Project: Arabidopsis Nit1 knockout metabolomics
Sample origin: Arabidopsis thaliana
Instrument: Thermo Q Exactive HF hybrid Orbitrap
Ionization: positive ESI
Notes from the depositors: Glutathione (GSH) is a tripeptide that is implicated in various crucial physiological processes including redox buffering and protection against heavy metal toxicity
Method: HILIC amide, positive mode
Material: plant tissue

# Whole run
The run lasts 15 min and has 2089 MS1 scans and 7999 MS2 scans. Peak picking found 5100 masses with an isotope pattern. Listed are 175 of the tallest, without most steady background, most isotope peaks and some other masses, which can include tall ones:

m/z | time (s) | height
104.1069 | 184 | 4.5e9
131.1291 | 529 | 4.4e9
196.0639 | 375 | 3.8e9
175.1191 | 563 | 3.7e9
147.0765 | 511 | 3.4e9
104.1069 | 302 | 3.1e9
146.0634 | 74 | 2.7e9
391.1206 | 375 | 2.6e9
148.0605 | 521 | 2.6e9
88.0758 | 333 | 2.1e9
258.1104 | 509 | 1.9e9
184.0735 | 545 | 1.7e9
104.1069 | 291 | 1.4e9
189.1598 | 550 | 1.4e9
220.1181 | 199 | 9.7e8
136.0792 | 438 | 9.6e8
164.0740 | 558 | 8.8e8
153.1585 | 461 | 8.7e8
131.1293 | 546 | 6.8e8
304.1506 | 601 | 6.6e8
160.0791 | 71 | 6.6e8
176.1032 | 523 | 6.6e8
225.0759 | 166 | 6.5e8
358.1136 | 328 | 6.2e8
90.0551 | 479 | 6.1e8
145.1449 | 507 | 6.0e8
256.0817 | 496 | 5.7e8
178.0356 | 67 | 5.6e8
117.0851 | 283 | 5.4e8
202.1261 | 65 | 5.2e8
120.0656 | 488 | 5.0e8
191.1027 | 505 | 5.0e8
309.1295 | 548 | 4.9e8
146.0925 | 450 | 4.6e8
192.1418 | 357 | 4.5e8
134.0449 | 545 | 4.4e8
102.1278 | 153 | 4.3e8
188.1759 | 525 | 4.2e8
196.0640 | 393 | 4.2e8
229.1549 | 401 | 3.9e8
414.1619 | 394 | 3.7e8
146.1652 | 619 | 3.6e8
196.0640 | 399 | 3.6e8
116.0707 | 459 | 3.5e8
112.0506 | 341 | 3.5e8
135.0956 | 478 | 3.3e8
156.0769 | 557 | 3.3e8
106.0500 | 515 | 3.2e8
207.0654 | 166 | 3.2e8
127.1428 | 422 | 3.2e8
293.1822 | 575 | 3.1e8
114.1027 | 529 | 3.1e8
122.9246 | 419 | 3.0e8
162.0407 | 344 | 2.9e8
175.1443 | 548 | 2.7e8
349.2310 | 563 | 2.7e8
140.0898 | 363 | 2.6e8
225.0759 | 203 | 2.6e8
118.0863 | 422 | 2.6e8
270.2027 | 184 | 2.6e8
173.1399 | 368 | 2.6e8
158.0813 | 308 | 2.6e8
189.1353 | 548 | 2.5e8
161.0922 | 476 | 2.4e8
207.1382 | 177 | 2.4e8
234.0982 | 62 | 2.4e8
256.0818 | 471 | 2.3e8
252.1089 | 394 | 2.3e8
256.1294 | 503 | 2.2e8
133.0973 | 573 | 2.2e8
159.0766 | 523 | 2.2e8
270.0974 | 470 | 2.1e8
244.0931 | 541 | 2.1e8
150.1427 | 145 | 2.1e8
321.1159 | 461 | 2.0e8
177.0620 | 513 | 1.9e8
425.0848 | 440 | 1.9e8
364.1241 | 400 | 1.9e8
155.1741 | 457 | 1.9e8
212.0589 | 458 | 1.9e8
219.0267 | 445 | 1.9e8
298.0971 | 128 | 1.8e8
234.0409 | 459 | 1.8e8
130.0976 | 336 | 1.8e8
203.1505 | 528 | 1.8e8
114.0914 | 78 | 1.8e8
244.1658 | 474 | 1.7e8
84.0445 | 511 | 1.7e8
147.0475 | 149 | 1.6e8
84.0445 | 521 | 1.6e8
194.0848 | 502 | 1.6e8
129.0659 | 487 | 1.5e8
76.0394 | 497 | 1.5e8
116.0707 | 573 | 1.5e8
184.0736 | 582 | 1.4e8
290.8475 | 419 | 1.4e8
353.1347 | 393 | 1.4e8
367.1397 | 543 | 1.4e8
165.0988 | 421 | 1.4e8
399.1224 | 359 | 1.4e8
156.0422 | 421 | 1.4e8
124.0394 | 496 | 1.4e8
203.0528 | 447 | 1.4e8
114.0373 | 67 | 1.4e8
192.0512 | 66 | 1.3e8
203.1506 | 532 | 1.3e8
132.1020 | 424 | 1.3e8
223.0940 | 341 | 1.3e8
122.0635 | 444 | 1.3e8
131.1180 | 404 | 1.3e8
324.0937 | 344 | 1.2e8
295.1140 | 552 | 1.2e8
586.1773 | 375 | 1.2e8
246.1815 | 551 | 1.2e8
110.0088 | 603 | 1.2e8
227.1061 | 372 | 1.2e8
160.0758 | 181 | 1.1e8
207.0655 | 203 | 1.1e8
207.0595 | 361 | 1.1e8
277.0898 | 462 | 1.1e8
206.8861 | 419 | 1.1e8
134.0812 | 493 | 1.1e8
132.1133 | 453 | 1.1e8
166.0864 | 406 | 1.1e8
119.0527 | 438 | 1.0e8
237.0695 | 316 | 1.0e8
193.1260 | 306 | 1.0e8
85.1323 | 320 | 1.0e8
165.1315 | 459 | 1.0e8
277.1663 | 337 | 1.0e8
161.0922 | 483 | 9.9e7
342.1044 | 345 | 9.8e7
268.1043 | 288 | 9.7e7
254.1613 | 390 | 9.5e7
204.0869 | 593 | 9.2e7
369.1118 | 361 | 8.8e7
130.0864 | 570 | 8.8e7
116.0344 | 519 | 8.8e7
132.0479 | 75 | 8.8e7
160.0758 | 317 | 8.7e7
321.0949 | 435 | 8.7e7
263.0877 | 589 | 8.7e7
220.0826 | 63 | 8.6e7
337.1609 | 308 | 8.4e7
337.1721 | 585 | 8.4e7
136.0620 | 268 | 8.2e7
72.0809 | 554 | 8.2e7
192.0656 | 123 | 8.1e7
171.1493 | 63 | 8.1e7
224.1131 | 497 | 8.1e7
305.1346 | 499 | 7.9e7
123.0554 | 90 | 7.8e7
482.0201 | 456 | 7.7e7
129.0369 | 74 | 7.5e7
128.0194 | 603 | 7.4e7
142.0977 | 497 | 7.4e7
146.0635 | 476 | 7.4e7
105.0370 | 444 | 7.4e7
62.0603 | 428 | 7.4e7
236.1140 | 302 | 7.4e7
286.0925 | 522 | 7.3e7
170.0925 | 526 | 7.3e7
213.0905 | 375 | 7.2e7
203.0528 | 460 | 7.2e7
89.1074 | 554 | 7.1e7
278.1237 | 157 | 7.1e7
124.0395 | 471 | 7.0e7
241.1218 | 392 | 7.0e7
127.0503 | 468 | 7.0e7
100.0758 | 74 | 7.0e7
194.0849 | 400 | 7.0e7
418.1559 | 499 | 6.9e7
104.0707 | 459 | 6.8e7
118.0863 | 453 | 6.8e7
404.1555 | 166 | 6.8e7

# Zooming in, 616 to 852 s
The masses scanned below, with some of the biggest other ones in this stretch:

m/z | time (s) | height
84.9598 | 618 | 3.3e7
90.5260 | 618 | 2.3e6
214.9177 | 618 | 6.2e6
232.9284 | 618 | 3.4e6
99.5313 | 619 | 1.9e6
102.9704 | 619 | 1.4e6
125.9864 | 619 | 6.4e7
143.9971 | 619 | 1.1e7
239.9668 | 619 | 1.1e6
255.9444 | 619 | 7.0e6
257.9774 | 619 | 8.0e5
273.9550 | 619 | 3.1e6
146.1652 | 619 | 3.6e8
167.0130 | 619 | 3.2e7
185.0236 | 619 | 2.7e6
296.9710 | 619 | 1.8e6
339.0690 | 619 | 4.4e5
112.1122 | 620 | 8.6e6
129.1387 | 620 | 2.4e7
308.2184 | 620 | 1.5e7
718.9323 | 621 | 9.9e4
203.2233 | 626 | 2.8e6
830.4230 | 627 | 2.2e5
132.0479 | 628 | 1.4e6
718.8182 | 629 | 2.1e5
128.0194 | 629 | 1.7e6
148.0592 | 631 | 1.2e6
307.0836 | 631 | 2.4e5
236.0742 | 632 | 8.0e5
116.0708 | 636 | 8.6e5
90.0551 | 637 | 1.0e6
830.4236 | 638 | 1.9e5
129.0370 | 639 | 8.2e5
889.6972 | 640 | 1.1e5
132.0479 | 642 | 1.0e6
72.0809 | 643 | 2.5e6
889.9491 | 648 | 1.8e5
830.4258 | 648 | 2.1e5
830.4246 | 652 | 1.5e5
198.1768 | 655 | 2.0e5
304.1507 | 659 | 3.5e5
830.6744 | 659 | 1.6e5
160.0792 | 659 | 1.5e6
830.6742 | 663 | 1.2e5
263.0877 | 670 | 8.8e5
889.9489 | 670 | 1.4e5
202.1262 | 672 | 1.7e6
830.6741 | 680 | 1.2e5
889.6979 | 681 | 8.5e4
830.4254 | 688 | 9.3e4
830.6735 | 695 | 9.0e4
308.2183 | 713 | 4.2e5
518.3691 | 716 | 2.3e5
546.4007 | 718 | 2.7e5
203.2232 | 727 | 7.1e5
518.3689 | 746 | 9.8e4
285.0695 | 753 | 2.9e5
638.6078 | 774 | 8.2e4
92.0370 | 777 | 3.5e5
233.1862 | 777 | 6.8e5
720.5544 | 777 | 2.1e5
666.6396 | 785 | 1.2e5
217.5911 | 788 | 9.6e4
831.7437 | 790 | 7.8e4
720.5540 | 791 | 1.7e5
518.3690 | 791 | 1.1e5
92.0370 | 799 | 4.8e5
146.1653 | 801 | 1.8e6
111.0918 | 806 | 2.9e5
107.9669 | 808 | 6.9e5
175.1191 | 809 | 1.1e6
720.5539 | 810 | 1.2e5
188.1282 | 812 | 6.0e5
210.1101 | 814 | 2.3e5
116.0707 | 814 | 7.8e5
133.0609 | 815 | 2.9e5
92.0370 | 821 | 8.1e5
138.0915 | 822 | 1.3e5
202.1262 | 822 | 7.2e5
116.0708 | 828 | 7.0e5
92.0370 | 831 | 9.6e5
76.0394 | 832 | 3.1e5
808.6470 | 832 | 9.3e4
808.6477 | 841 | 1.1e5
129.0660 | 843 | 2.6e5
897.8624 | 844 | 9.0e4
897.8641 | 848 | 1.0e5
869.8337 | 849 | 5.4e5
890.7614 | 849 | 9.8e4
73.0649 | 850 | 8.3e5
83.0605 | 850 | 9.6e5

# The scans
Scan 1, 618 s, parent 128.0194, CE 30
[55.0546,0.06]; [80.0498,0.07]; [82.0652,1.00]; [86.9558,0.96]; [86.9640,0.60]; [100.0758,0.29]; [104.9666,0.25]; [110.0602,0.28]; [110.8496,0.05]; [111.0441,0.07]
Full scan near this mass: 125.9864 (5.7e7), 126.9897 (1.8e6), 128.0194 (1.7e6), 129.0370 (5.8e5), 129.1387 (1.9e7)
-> Reads as inorganic or metal-containing ion.

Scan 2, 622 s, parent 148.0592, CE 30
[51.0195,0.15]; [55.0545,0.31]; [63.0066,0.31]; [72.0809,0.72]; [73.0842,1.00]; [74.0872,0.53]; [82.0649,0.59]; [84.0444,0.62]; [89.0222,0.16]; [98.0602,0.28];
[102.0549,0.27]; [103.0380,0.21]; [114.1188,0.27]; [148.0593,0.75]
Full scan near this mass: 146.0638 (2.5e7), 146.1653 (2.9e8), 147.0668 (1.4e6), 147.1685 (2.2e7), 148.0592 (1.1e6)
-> Small ions: 102.0549 C4H8NO2+, 98.0602 C5H8NO+, 84.0444 C4H6NO+, 82.0649 C5H8N+, 72.0809 C4H10N+. No formula scored well. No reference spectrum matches. The spectrum may be mixed.

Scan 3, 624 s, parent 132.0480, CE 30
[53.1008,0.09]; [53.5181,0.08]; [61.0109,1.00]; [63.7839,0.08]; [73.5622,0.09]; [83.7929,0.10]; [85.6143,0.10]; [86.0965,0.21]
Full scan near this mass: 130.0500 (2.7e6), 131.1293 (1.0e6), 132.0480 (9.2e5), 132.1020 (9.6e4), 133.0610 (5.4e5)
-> Ion formula C5H10NOS+; adduct and structure open.
Peak formulas, by exact mass:
  61.0109: C2H5S+ (C3H5NO lost)

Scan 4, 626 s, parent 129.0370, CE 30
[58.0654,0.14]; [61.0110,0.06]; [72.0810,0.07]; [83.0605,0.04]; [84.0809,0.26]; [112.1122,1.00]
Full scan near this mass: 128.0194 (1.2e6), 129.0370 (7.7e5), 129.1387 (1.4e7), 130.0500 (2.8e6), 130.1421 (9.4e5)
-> No formula scored well. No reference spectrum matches. The spectrum may be mixed.

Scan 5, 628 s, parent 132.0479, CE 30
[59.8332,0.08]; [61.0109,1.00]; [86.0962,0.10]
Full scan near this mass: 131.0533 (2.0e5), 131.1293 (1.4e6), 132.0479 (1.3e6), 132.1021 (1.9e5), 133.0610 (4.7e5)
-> Ion formula C5H10NOS+; adduct and structure open.
Peak formulas, by exact mass:
  61.0109: C2H5S+ (C3H5NO lost)

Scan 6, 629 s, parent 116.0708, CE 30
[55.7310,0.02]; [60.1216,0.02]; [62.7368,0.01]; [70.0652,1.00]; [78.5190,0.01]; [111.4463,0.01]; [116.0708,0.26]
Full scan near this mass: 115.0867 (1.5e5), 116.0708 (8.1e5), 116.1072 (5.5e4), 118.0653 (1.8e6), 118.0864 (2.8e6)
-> Likely Proline, O=C(O)C1CCCN1 (C5H9NO2, [M+H]+). A better scan would help confirm this.
Peak formulas, by exact mass:
  116.0708: C5H10NO2+ precursor
  70.0652: C4H8N+ pyrrolinium (proline/pyrrolidine immonium)
Candidates for C5H9NO2 [M+H]+, with the chance of each:
  Proline, O=C(O)C1CCCN1, p=0.85
  not listed, p=0.15

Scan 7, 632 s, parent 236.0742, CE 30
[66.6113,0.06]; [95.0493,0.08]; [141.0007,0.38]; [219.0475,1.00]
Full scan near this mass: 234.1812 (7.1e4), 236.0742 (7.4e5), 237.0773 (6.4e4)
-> [M+NH4]+ of C12H10O2S: Diphenylsulfone, O=S(=O)(c1ccccc1)c1ccccc1. Likely class: Benzene and substituted derivatives.
Peak formulas, by exact mass:
  219.0475: C12H11O2S+ (NH3 lost)
  141.0007: C6H5O2S+ (C6H9N lost)
  95.0493: C6H7O+
Candidates for C12H10O2S [M+NH4]+, with the chance of each:
  Diphenylsulfone, O=S(=O)(c1ccccc1)c1ccccc1, p=0.95
  not listed, p=0.05

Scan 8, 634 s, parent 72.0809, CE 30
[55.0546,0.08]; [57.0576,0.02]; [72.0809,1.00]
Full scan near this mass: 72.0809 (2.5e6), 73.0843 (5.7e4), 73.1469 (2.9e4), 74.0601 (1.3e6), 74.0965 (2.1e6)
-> Ion formula C4H10N+; adduct and structure open. Possibly formed in the source.
Peak formulas, by exact mass:
  72.0809: C4H10N+ precursor
  55.0546: C4H7+ (NH3 lost)

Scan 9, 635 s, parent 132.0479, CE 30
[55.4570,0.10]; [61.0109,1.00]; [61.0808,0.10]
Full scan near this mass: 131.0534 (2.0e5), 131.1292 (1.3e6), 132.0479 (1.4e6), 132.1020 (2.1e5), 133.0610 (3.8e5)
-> Ion formula C5H10NOS+; adduct and structure open. A better scan would help confirm this.
Peak formulas, by exact mass:
  61.0109: C2H5S+ (C3H5NO lost)

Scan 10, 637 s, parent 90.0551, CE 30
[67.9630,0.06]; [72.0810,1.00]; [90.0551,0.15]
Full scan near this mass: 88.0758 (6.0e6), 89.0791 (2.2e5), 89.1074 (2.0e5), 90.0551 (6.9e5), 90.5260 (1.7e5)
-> Ion formula C3H8NO2+; adduct and structure open. A better scan would help confirm this. Some main peaks are unassigned, so the spectrum may be mixed.

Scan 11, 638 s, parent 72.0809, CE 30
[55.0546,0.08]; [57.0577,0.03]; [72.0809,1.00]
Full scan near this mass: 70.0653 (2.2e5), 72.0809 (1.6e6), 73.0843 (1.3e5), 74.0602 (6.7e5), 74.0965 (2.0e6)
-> Ion formula C4H10N+; adduct and structure open. Possibly formed in the source.
Peak formulas, by exact mass:
  72.0809: C4H10N+ precursor
  55.0546: C4H7+ (NH3 lost)

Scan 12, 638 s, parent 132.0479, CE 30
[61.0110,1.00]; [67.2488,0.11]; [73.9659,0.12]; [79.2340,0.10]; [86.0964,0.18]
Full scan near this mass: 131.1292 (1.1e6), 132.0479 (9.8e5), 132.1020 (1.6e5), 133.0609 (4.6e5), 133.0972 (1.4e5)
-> Ion formula C5H10NOS+; adduct and structure open.
Peak formulas, by exact mass:
  61.0110: C2H5S+ (C3H5NO lost)

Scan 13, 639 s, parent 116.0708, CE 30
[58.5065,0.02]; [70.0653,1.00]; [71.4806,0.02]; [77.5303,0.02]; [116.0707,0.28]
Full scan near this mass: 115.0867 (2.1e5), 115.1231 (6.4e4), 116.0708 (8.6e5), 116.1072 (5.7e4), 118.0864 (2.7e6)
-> Likely formula C5H9NO2 ([M+H]+, ion C5H10NO2+). Likely class: Carboxylic acids and derivatives. A better scan would help confirm this.
Peak formulas, by exact mass:
  116.0707: C5H10NO2+ precursor
  70.0653: C4H8N+ (CH2O2 lost)
Candidates for C5H9NO2 [M+H]+, with the chance of each:
  Proline, O=C(O)C1CCCN1, p=0.32
  not listed, p=0.68

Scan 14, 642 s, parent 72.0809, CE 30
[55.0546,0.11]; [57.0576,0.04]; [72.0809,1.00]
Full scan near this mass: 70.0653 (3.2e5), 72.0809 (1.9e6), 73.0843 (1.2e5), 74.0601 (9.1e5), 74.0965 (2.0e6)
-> Ion formula C4H10N+; adduct and structure open. Possibly formed in the source.
Peak formulas, by exact mass:
  72.0809: C4H10N+ precursor
  55.0546: C4H7+ (NH3 lost)

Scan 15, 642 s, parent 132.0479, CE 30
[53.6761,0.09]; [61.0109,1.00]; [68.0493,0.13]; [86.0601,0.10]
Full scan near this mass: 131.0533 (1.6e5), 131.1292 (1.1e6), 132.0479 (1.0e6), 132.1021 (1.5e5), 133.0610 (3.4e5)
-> Ion formula C5H10NOS+; adduct and structure open.
Peak formulas, by exact mass:
  86.0601: C4H8NO+ (CH2S lost)
  68.0493: C4H6N+ (CH4OS lost)
  61.0109: C2H5S+ (C3H5NO lost)
Candidates for C5H9NOS [M+H]+, with the chance of each:
  N-(methylsulfanylmethyl)prop-2-enamide, C=CC(=O)NCSC, p=0.11
  not listed, p=0.89

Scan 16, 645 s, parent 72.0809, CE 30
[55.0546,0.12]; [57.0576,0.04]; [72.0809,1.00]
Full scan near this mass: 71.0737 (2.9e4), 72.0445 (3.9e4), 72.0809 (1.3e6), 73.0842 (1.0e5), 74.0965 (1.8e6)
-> Ion formula C4H10N+; adduct and structure open. Possibly formed in the source.
Peak formulas, by exact mass:
  72.0809: C4H10N+ precursor
  55.0546: C4H7+ (NH3 lost)

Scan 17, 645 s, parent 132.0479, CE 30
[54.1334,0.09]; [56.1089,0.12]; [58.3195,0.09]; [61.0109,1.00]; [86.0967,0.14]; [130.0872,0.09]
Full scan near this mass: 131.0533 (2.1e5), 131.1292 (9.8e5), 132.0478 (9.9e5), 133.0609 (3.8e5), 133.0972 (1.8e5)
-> Ion formula C5H10NOS+; adduct and structure open.
Peak formulas, by exact mass:
  61.0109: C2H5S+ (C3H5NO lost)

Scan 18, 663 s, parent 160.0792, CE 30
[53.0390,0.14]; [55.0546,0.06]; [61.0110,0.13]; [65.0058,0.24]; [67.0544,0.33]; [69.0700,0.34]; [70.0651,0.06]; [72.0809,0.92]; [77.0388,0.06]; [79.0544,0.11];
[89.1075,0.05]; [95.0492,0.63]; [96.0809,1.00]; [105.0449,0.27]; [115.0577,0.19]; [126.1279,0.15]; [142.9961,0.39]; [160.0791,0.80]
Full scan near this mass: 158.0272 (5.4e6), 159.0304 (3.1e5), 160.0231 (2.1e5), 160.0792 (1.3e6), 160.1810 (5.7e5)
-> Ion formula C7H14NOS+; adduct and structure open.
Peak formulas, by exact mass:
  160.0791: C7H14NOS+ precursor
  115.0577: C6H11S+ (CH3NO lost)
  96.0809: C6H10N+ (CH4OS lost)
  95.0492: C6H7O+
  79.0544: C6H7+
  77.0388: C6H5+
  72.0809: C4H10N+ (C3H4OS lost)
  70.0651: C4H8N+ (C3H6OS lost)
  69.0700: C5H9+ (C2H5NOS lost)
  67.0544: C5H7+ (C2H7NOS lost)
  65.0058: CH5OS+ (C6H9N lost)
  61.0110: C2H5S+ (C5H9NO lost)
  55.0546: C4H7+
  53.0390: C4H5+

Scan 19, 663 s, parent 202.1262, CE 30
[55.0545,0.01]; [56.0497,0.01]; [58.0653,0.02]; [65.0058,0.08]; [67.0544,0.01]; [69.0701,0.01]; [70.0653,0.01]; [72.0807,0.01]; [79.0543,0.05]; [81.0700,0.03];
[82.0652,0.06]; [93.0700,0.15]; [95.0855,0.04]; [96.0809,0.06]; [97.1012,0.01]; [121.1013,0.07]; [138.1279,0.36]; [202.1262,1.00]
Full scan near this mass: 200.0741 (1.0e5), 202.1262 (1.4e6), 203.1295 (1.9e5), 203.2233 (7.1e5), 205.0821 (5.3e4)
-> [M+H]+ of 9-methanesulfinylnonanenitrile (C10H19NOS); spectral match. C(CCCCCCCC#N)S(C)=O.
Peak formulas, by exact mass:
  202.1262: C10H20NOS+ precursor
  138.1279: C9H16N+ (CH4OS lost)
  121.1013: C9H13+
  96.0809: C6H10N+
  95.0855: C7H11+
  93.0700: C7H9+
  82.0652: C5H8N+
  81.0700: C6H9+
  79.0543: C6H7+

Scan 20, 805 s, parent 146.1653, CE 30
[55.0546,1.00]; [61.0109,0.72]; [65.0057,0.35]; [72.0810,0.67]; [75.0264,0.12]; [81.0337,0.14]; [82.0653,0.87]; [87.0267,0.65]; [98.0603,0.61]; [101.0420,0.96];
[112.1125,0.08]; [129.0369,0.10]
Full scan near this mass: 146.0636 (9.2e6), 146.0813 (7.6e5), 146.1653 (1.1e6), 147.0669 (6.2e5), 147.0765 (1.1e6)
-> [M+H]+ of C7H19N3; best candidate, uncertain: spermidine, NCCCCNCCCN. Some main peaks are unassigned, so the spectrum may be mixed. The spectrum may be mixed.

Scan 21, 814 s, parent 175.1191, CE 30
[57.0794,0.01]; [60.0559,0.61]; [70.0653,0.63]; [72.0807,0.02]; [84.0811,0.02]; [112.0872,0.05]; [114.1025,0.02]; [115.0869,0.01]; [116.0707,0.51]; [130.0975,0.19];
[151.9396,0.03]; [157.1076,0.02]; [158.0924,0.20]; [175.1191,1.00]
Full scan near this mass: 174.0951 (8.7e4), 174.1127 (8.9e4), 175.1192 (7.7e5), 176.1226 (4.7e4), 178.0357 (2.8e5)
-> Level 2: Arginine | C6H14N4O2 | [M+H]+ | NC(N)=NCCCC(N)C(=O)O.
Peak formulas, by exact mass:
  175.1191: C6H15N4O2+ precursor
  158.0924: C6H12N3O2+ (NH3 lost)
  157.1076: C6H13N4O+ (H2O lost)
  130.0975: C5H12N3O+ (CH3NO lost)
  116.0707: C5H10NO2+ (CH5N3 lost)
  115.0869: C5H11N2O+ (CH4N2O lost)
  114.1025: C5H12N3+ (CH3NO2 lost)
  112.0872: C5H10N3+ (CH5NO2 lost)
  72.0807: C4H10N+
  70.0653: C4H8N+

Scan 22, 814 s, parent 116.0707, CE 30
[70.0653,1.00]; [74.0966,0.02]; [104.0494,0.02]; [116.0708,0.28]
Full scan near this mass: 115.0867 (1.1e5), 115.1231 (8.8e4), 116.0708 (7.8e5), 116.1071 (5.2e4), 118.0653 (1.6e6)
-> Ion formula C5H10NO2+; adduct and structure open. Likely class: Carboxylic acids and derivatives. Possibly formed in the source.
Peak formulas, by exact mass:
  116.0708: C5H10NO2+ precursor
  70.0653: C4H8N+ (CH2O2 lost)

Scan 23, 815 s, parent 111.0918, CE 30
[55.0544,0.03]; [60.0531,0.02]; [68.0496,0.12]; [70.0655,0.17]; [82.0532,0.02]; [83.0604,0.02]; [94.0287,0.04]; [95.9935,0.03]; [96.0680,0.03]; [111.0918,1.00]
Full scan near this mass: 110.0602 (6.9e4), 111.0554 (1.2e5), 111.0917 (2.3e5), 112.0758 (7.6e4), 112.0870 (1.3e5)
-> Ion formula C6H11N2+; adduct and structure open.
Peak formulas, by exact mass:
  111.0918: C6H11N2+ precursor
  83.0604: C4H7N2+ (C2H4 lost)
  70.0655: C4H8N+ (C2H3N lost)
  68.0496: C4H6N+ (C2H5N lost)
  55.0544: C4H7+ (C2H4N2 lost)

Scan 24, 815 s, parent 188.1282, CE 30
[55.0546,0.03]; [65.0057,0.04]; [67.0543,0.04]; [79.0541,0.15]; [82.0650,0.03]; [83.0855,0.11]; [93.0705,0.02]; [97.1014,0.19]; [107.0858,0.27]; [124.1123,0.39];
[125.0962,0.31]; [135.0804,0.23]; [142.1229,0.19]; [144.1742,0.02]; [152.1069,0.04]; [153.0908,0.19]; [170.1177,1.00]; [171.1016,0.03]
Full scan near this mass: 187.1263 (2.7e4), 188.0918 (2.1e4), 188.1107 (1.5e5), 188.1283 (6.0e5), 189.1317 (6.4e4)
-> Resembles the [M+H]+ spectrum of Azelaic acid (O=C(O)CCCCCCCC(=O)O, m/z 189.1121); the precursor differs by +HN -O. Likely C9H17NO3, observed as [M+H]+. The link is tentative.
Peak formulas, by exact mass:
  171.1016: C9H15O3+ (NH3 lost)
  170.1177: C9H16NO2+ (H2O lost)
  153.0908: C9H13O2+ (H2O + NH3 lost)
  152.1069: C9H14NO+ (2 H2O lost)
  142.1229: C8H16NO+ (CH2O2 lost)
  135.0804: C9H11O+ (2 H2O + NH3 lost)
  125.0962: C8H13O+ (CH5NO2 lost)
  124.1123: C8H14N+ (CH2O2 + H2O lost)
  107.0858: C8H11+
  97.1014: C7H13+ (C2H5NO3 lost)
  93.0705: C7H9+
  83.0855: C6H11+
  82.0650: C5H8N+
  79.0541: C6H7+
  67.0543: C5H7+
  55.0546: C4H7+

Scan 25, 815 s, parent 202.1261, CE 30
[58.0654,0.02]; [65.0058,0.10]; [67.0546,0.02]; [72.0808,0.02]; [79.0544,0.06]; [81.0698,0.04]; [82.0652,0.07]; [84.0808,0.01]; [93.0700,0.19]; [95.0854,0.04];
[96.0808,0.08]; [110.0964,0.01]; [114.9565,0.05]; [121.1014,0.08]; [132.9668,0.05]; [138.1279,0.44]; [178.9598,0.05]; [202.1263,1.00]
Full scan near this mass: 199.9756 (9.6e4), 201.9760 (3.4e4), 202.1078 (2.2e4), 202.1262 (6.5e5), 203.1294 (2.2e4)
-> Tentative: 9-methanesulfinylnonanenitrile (C10H19NOS, [M+H]+), CS(=O)CCCCCCCCC#N, or a close isomer.
Peak formulas, by exact mass:
  202.1263: C10H20NOS+ precursor
  138.1279: C9H16N+ (CH4OS lost)
  121.1014: C9H13+
  96.0808: C6H10N+
  95.0854: C7H11+
  93.0700: C7H9+
  82.0652: C5H8N+
  81.0698: C6H9+
  79.0544: C6H7+

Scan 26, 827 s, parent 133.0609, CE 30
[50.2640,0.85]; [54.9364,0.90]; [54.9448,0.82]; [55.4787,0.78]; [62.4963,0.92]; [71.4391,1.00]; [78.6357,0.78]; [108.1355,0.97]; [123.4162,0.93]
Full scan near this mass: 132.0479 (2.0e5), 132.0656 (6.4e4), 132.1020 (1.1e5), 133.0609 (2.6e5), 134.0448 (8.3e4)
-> Tentative composition C4H9N2O3+. Some main peaks are unassigned, so the spectrum may be mixed.

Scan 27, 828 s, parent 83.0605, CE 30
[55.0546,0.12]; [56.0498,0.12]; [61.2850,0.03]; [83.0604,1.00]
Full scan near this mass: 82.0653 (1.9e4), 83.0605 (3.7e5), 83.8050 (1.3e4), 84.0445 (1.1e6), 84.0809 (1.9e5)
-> Likely formula C4H6N2 ([M+H]+, ion C4H7N2+).

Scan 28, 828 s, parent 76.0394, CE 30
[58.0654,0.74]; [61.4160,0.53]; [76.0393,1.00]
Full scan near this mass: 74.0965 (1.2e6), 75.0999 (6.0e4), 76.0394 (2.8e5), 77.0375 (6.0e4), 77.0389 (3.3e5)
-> Ion formula C2H6NO2+; adduct and structure open. A better scan would help confirm this. Some main peaks are unassigned, so the spectrum may be mixed.

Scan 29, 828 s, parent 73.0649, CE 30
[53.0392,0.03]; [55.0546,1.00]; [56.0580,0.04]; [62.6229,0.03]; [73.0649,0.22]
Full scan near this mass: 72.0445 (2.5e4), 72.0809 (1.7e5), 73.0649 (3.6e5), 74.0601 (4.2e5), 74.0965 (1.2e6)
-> Likely formula C4H8O ([M+H]+, ion C4H9O+).
Peak formulas, by exact mass:
  73.0649: C4H9O+ precursor
  55.0546: C4H7+ (H2O lost)
Candidates for C4H8O [M+H]+, with the chance of each:
  Tetrahydrofuran, C1CCOC1, p=0.34
  Butanone, CCC(C)=O, p=0.08
  2-methylpropanal, CC(C)C=O, p=0.06
  Cyclobutanol, OC1CCC1, p=0.03
  not listed, p=0.49

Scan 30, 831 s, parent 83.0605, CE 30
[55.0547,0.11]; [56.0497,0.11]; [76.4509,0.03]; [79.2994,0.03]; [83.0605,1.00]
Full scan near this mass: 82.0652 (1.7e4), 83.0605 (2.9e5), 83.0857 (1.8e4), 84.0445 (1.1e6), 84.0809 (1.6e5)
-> Likely formula C4H6N2 ([M+H]+, ion C4H7N2+).

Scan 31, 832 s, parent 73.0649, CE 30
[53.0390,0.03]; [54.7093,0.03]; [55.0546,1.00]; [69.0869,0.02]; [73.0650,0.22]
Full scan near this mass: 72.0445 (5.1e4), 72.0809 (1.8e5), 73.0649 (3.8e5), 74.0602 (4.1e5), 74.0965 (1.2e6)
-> Likely formula C4H8O ([M+H]+, ion C4H9O+).
Peak formulas, by exact mass:
  73.0650: C4H9O+ precursor
  55.0546: C4H7+ (H2O lost)

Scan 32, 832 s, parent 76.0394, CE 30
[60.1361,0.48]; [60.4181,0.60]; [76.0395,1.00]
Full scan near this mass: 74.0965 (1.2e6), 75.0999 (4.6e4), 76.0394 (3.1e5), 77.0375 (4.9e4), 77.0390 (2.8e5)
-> Ion formula C2H6NO2+; adduct and structure open. A better scan would help confirm this. Some main peaks are unassigned, so the spectrum may be mixed.

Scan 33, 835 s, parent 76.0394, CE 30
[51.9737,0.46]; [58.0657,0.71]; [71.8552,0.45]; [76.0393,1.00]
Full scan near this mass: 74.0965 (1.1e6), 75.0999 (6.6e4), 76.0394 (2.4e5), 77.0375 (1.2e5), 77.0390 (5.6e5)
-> Ion formula C2H6NO2+; adduct and structure open. A better scan would help confirm this. Some main peaks are unassigned, so the spectrum may be mixed.

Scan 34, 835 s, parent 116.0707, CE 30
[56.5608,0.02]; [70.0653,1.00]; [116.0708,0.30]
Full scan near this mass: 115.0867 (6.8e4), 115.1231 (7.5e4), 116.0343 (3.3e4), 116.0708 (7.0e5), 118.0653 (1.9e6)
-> Likely formula C5H9NO2 ([M+H]+, ion C5H10NO2+). A better scan would help confirm this.
Peak formulas, by exact mass:
  116.0708: C5H10NO2+ precursor
  70.0653: C4H8N+ (CH2O2 lost)
Candidates for C5H9NO2 [M+H]+, with the chance of each:
  Proline, O=C(O)C1CCCN1, p=0.32
  not listed, p=0.68

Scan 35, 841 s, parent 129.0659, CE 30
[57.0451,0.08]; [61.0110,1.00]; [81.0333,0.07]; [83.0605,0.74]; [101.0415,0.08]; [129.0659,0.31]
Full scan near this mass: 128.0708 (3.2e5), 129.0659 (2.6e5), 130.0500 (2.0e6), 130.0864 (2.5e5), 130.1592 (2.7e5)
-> Likely formula C5H8N2O2 ([M+H]+, ion C5H9N2O2+). The spectrum may be mixed.

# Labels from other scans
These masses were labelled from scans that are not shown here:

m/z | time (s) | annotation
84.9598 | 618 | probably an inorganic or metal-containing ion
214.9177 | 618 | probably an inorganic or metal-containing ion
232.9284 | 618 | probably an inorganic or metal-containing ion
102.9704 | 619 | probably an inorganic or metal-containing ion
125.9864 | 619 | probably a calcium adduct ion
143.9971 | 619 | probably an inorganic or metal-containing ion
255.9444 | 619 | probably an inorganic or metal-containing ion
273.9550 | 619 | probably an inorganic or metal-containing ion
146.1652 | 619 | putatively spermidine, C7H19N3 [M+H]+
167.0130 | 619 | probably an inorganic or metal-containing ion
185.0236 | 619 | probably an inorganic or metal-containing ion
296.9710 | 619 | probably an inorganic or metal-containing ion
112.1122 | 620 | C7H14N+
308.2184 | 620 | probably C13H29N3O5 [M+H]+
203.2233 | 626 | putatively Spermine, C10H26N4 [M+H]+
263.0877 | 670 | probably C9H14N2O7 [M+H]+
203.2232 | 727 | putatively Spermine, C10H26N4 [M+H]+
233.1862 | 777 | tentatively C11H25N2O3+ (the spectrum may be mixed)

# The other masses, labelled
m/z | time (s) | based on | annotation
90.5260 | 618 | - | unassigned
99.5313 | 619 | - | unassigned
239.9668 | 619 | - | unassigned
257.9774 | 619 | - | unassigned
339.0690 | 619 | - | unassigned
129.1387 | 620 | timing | probably [M+H-NH3]+ of the molecule that gives 146.1652 (putatively spermidine)
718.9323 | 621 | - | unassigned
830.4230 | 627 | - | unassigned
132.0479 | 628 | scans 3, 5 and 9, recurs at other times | C5H10NOS+ (perhaps background, or a peak's tail)
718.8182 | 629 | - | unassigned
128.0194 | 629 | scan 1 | probably an inorganic or metal-containing ion
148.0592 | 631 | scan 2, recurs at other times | unassigned (perhaps background, or a peak's tail)
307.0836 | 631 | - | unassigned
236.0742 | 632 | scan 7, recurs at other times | Diphenylsulfone, C12H10O2S [M+NH4]+, usually a lab contaminant (perhaps background, or a peak's tail)
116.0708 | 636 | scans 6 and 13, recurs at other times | likely Proline, C5H9NO2 [M+H]+ (perhaps background, or a peak's tail)
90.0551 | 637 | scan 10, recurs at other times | probably C3H8NO2+ (the spectrum may be mixed) (perhaps background, or a peak's tail)
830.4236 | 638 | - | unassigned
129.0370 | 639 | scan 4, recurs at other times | unassigned (perhaps background, or a peak's tail)
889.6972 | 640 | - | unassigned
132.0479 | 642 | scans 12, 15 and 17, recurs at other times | C5H10NOS+ (perhaps background, or a peak's tail)
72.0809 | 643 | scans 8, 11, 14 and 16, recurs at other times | C4H10N+ (perhaps background, or a peak's tail)
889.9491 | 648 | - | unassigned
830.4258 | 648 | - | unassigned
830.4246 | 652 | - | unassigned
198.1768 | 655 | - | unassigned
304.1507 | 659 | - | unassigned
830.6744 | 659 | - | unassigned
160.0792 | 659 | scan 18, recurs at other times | C7H14NOS+ (perhaps background, or a peak's tail)
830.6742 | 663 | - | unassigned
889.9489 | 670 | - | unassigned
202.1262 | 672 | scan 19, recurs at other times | putatively 9-methanesulfinylnonanenitrile, C10H19NOS [M+H]+ (perhaps background, or a peak's tail)
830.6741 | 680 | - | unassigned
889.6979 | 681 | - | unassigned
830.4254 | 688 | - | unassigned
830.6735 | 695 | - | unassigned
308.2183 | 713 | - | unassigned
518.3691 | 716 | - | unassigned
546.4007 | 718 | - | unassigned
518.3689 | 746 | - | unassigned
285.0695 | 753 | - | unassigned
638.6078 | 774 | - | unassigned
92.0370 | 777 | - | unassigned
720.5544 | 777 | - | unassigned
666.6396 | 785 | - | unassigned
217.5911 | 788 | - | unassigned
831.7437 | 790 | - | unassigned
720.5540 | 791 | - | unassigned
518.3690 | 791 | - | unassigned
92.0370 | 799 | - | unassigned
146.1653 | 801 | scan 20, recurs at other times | tentatively spermidine, C7H19N3 [M+H]+ (the spectrum may be mixed) (perhaps background, or a peak's tail)
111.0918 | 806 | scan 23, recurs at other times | C6H11N2+ (perhaps background, or a peak's tail)
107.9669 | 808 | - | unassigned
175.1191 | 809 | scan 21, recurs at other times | putatively Arginine, C6H14N4O2 [M+H]+ (perhaps background, or a peak's tail)
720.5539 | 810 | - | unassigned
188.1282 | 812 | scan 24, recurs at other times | probably C9H17NO3 [M+H]+ (perhaps background, or a peak's tail)
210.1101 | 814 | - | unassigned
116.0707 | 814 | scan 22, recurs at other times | C5H10NO2+ (perhaps background, or a peak's tail)
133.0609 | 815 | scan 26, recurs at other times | tentatively C4H9N2O3+ (the spectrum may be mixed) (perhaps background, or a peak's tail)
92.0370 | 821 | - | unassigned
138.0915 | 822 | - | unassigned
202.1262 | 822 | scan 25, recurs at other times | tentatively 9-methanesulfinylnonanenitrile or an isomer, C10H19NOS [M+H]+ (perhaps background, or a peak's tail)
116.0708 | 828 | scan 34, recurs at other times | probably C5H9NO2 [M+H]+ (perhaps background, or a peak's tail)
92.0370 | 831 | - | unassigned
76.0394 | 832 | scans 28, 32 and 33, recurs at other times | probably C2H6NO2+ (the spectrum may be mixed) (perhaps background, or a peak's tail)
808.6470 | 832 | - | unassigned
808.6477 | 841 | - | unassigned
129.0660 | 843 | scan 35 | probably C5H8N2O2 [M+H]+ (the spectrum may be mixed)
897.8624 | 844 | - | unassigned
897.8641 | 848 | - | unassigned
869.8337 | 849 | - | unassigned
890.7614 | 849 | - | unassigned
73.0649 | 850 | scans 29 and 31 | probably C4H8O [M+H]+
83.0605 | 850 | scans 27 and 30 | probably C4H6N2 [M+H]+

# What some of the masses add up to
- At 619 s, 2 masses probably come from one molecule, putatively spermidine (C7H19N3): 146.1652 [M+H]+ and 129.1387 [M+H-NH3]+.